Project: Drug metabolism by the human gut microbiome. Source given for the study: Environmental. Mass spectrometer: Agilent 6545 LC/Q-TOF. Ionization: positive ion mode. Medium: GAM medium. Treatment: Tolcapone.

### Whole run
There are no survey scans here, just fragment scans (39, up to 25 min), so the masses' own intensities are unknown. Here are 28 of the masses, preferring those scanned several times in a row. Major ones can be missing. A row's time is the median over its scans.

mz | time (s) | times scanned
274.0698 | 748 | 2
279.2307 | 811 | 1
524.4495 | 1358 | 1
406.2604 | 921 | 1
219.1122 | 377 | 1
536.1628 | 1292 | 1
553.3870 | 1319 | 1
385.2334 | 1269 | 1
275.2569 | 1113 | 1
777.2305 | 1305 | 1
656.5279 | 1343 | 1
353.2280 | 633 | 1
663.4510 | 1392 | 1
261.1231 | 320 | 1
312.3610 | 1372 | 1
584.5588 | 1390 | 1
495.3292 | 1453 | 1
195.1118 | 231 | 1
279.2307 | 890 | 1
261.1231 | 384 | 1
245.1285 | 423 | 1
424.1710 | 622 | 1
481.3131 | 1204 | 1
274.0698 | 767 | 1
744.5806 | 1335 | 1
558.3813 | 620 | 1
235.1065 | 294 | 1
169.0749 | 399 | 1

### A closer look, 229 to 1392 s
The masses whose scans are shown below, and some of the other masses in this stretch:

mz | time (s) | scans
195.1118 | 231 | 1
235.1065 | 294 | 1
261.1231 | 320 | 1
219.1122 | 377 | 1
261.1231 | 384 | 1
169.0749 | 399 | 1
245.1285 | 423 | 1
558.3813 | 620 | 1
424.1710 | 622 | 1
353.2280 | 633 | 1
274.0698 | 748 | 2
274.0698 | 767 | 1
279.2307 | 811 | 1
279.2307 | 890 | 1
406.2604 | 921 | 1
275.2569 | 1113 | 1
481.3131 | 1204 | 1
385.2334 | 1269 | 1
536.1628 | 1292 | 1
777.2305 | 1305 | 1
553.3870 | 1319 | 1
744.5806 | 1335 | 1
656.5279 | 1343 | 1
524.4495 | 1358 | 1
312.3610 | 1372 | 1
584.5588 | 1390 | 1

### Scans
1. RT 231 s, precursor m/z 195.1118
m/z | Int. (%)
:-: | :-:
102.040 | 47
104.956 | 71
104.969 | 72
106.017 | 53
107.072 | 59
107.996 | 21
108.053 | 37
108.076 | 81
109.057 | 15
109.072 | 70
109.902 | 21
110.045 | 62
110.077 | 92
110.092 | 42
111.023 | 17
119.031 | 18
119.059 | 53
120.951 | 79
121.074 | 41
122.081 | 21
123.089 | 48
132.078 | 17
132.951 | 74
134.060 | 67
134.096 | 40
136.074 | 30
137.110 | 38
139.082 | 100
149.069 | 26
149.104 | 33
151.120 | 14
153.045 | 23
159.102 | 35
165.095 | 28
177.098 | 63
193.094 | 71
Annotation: Losses from the precursor: CO2 to 151.120, C2H6O to 149.069. Best ion formula, uncertain: C10H15N2O2+. This spectrum alone may not be enough to confirm it. Much of the strong signal is not assigned to this ion.

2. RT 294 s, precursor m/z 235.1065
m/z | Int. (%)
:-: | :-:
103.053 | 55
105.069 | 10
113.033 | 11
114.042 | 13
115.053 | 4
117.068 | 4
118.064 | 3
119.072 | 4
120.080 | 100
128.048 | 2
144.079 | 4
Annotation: C12H15N2O3+; most likely C12H14N2O3 as [M+H]+. No structure assigned. Confidence 0.99. Likely class: Carboxylic acids and derivatives.
Candidates for C12H14N2O3 [M+H]+, with the chance of each:
CYCLO(-PHE-SER), O=C1NC(Cc2ccccc2)C(=O)NC1CO: 0.43
6-benzyl-3-hydroxy-3-methylpiperazine-2,5-dione, CC1(O)NC(=O)C(Cc2ccccc2)NC1=O: 0.06
NC(CO)C1=NC(Cc2ccccc2)C(=O)O1 (in silico): 0.03
none of these: 0.48

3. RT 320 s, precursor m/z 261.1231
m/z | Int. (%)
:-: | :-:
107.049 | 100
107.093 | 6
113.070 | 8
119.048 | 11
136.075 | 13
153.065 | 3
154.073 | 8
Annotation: Level 3: C14H16N2O3 | [M+H]+ | cyclo(tyrosyl-prolyl) or isomer | O=C1NC(Cc2ccc(O)cc2)C(=O)N2CCCC12. Class: Carboxylic acids and derivatives.

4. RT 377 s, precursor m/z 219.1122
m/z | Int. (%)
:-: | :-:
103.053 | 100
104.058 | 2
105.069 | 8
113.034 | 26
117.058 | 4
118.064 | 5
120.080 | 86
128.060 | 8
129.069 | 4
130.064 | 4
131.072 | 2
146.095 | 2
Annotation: C12H15N2O2+; most likely C12H14N2O2 as [M+H]+. No structure assigned. Confidence 0.99. Likely class: Carboxylic acids and derivatives.
Candidates for C12H14N2O2 [M+H]+, with the chance of each:
Cyclo(L-Phe-Ala), CC1NC(=O)C(Cc2ccccc2)NC1=O: 0.15
none of these: 0.85

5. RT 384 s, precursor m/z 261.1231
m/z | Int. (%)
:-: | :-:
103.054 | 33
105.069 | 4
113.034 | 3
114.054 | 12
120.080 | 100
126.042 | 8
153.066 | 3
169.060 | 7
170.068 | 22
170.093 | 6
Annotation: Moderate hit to cyclo(Phe-4-Hyp), c1ccccc1CC1NC(=O)C2CC(O)CN2C1=O; C14H16N2O3 as [M+H]+. The formula is firmer than the structure. (Carboxylic acids and derivatives)

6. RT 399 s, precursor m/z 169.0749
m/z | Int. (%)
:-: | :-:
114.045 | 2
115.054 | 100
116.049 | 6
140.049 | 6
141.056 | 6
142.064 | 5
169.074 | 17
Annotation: [M+H]+ of Norharman (C11H8N2); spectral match. c1ccc2c(c1)[nH]c1cnccc12. Belongs to Organoheterocyclic compounds > Indoles and derivatives.

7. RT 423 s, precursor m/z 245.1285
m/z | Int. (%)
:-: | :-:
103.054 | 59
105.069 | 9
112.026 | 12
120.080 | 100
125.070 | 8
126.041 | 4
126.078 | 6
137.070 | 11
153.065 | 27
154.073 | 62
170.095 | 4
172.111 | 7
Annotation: The ion is C14H17N2O2+. Confidence 1.00. Likely class: Carboxylic acids and derivatives.

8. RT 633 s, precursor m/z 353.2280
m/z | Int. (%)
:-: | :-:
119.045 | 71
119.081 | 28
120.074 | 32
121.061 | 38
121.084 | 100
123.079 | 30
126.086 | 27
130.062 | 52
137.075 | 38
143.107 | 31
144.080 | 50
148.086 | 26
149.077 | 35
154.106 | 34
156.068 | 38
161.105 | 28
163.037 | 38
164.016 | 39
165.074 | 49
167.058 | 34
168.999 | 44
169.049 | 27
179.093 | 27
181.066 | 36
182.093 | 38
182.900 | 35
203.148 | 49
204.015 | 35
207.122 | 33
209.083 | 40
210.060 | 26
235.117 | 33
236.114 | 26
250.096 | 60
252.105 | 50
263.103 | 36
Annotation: By mass alone: 143.107 C8H15O2+.

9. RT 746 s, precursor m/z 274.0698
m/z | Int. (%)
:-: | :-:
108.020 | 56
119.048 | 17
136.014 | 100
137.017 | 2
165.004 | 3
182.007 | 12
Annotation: Tolcapone, C14H11NO5, [M+H]+, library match (level 2). SMILES Cc1ccc(C(=O)c2cc(O)c(O)c([N+](=O)[O-])c2)cc1. Belongs to Benzene and substituted derivatives.

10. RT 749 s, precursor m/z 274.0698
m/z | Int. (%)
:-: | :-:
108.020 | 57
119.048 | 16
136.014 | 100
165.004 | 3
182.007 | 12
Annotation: Tolcapone, C14H11NO5, [M+H]+, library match (level 2). SMILES Cc1ccc(C(=O)c2cc(O)c(O)c([N+](=O)[O-])c2)cc1. (Benzenoids / Benzene and substituted derivatives)

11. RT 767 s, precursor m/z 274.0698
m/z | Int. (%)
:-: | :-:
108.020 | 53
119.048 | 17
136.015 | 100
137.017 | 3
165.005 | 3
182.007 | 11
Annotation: Neutral formula C14H11NO5 ([M+H]+); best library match Tolcapone, SMILES Cc1ccc(C(=O)c2cc(O)c(O)c([N+](=O)[O-])c2)cc1. Class: Benzene and substituted derivatives.

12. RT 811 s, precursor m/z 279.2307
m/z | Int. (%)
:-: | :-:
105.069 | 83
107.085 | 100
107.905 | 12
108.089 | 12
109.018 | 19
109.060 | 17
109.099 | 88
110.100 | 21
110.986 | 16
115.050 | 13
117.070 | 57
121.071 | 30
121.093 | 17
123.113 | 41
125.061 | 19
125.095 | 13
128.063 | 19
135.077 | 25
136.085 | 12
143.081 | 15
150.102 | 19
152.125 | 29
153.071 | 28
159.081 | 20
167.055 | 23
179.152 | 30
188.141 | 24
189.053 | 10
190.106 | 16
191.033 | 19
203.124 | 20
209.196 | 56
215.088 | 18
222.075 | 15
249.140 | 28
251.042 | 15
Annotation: Best ion formula, uncertain: C18H31O2+. Much of the strong signal is not assigned to this ion.

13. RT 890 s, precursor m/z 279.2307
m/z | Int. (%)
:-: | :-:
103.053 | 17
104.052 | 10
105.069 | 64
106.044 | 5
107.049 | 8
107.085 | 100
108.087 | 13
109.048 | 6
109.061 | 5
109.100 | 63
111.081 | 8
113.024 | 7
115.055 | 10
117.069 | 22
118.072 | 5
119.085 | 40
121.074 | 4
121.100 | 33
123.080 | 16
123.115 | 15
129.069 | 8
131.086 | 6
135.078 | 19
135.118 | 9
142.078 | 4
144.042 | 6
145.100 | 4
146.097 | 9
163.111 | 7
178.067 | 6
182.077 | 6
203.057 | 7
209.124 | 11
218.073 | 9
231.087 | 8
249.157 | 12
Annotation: The ion is C18H31O2+. Confidence 1.00.

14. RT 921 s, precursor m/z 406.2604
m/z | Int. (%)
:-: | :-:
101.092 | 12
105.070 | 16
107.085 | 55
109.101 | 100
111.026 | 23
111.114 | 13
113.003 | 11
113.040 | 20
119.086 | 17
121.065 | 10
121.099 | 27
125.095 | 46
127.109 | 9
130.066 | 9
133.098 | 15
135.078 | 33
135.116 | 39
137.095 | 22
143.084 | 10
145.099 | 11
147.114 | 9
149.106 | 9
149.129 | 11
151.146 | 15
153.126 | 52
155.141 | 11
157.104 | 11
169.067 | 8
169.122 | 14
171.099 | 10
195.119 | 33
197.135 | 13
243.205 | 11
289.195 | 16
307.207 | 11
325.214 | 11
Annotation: By mass alone: 121.065 C8H9O+, 119.086 C9H11+, 109.101 C8H13+, 107.085 C8H11+, 105.070 C8H9+.

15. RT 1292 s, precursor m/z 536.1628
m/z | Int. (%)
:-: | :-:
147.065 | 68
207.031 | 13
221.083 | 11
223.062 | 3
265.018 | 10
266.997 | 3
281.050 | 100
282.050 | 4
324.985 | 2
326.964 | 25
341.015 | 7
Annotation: Reads as siloxane background ion. Confidence 0.95.

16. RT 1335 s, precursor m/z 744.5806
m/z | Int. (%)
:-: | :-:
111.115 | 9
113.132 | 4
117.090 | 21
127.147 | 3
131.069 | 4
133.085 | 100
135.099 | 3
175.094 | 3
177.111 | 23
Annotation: [M+NH4]+ of C38H78O12; a weak lead is CCCCCCCCCCCCCCCCOCCOCCOCCOCCOCCOCCOCCOCCOCCOCCOCCO or something close to it. Confidence 0.61. Likely class: Organooxygen compounds.

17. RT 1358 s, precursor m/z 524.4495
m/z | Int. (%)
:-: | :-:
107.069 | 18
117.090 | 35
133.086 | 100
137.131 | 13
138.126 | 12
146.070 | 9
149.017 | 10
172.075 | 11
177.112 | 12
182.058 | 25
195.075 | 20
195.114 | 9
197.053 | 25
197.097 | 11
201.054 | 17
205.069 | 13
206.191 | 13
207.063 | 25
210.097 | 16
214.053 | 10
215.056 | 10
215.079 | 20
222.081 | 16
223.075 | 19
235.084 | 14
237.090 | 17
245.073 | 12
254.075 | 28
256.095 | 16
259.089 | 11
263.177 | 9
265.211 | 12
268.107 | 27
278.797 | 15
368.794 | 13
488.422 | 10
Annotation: Best ion formula, uncertain: C28H62NO7+. This spectrum alone may not be enough to confirm it.

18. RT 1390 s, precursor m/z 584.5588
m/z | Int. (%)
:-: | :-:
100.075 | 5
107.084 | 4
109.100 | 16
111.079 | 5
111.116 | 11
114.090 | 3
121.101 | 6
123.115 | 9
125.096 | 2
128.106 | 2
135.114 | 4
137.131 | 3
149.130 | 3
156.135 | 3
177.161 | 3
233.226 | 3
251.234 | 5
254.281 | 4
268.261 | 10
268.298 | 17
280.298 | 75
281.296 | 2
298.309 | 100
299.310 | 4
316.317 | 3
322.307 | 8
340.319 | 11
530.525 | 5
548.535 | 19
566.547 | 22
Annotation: Losses from the precursor: H2O to 566.547, 2 H2O to 548.535. C36H74NO4+; most likely C36H73NO4 as [M+H]+. No structure assigned. Confidence 0.91. Likely class: Sphingolipids.

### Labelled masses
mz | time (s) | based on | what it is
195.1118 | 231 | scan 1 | tentatively C10H15N2O2+ (the spectrum may be mixed)
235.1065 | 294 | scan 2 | probably C12H14N2O3 [M+H]+
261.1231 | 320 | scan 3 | tentatively cyclo(tyrosyl-prolyl) or an isomer, C14H16N2O3 [M+H]+
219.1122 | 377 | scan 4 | probably C12H14N2O2 [M+H]+
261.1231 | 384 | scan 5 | tentatively cyclo(Phe-4-Hyp) or an isomer, C14H16N2O3 [M+H]+
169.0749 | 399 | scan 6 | putatively Norharman, C11H8N2 [M+H]+
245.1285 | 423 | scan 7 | C14H17N2O2+
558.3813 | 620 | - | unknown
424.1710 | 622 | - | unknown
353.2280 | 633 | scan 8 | unknown
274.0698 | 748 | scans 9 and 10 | putatively Tolcapone, C14H11NO5 [M+H]+
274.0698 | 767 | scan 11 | putatively Tolcapone, C14H11NO5 [M+H]+
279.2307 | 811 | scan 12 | tentatively C18H31O2+ (the spectrum may be mixed)
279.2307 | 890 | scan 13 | C18H31O2+
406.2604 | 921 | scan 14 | unknown
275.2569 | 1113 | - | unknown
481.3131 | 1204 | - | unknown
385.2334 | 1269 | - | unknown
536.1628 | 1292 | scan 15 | probably a siloxane background ion
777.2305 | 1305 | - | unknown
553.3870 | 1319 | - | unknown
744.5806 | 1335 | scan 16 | tentatively CCCCCCCCCCCCCCCCOCCOCCOCCOCCOCCOCCOCCOCCOCCOCCOCCO or an isomer, C38H78O12 [M+NH4]+, usually a lab contaminant
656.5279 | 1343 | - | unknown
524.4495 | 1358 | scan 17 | tentatively C28H62NO7+
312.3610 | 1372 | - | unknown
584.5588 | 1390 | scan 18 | probably C36H73NO4 [M+H]+
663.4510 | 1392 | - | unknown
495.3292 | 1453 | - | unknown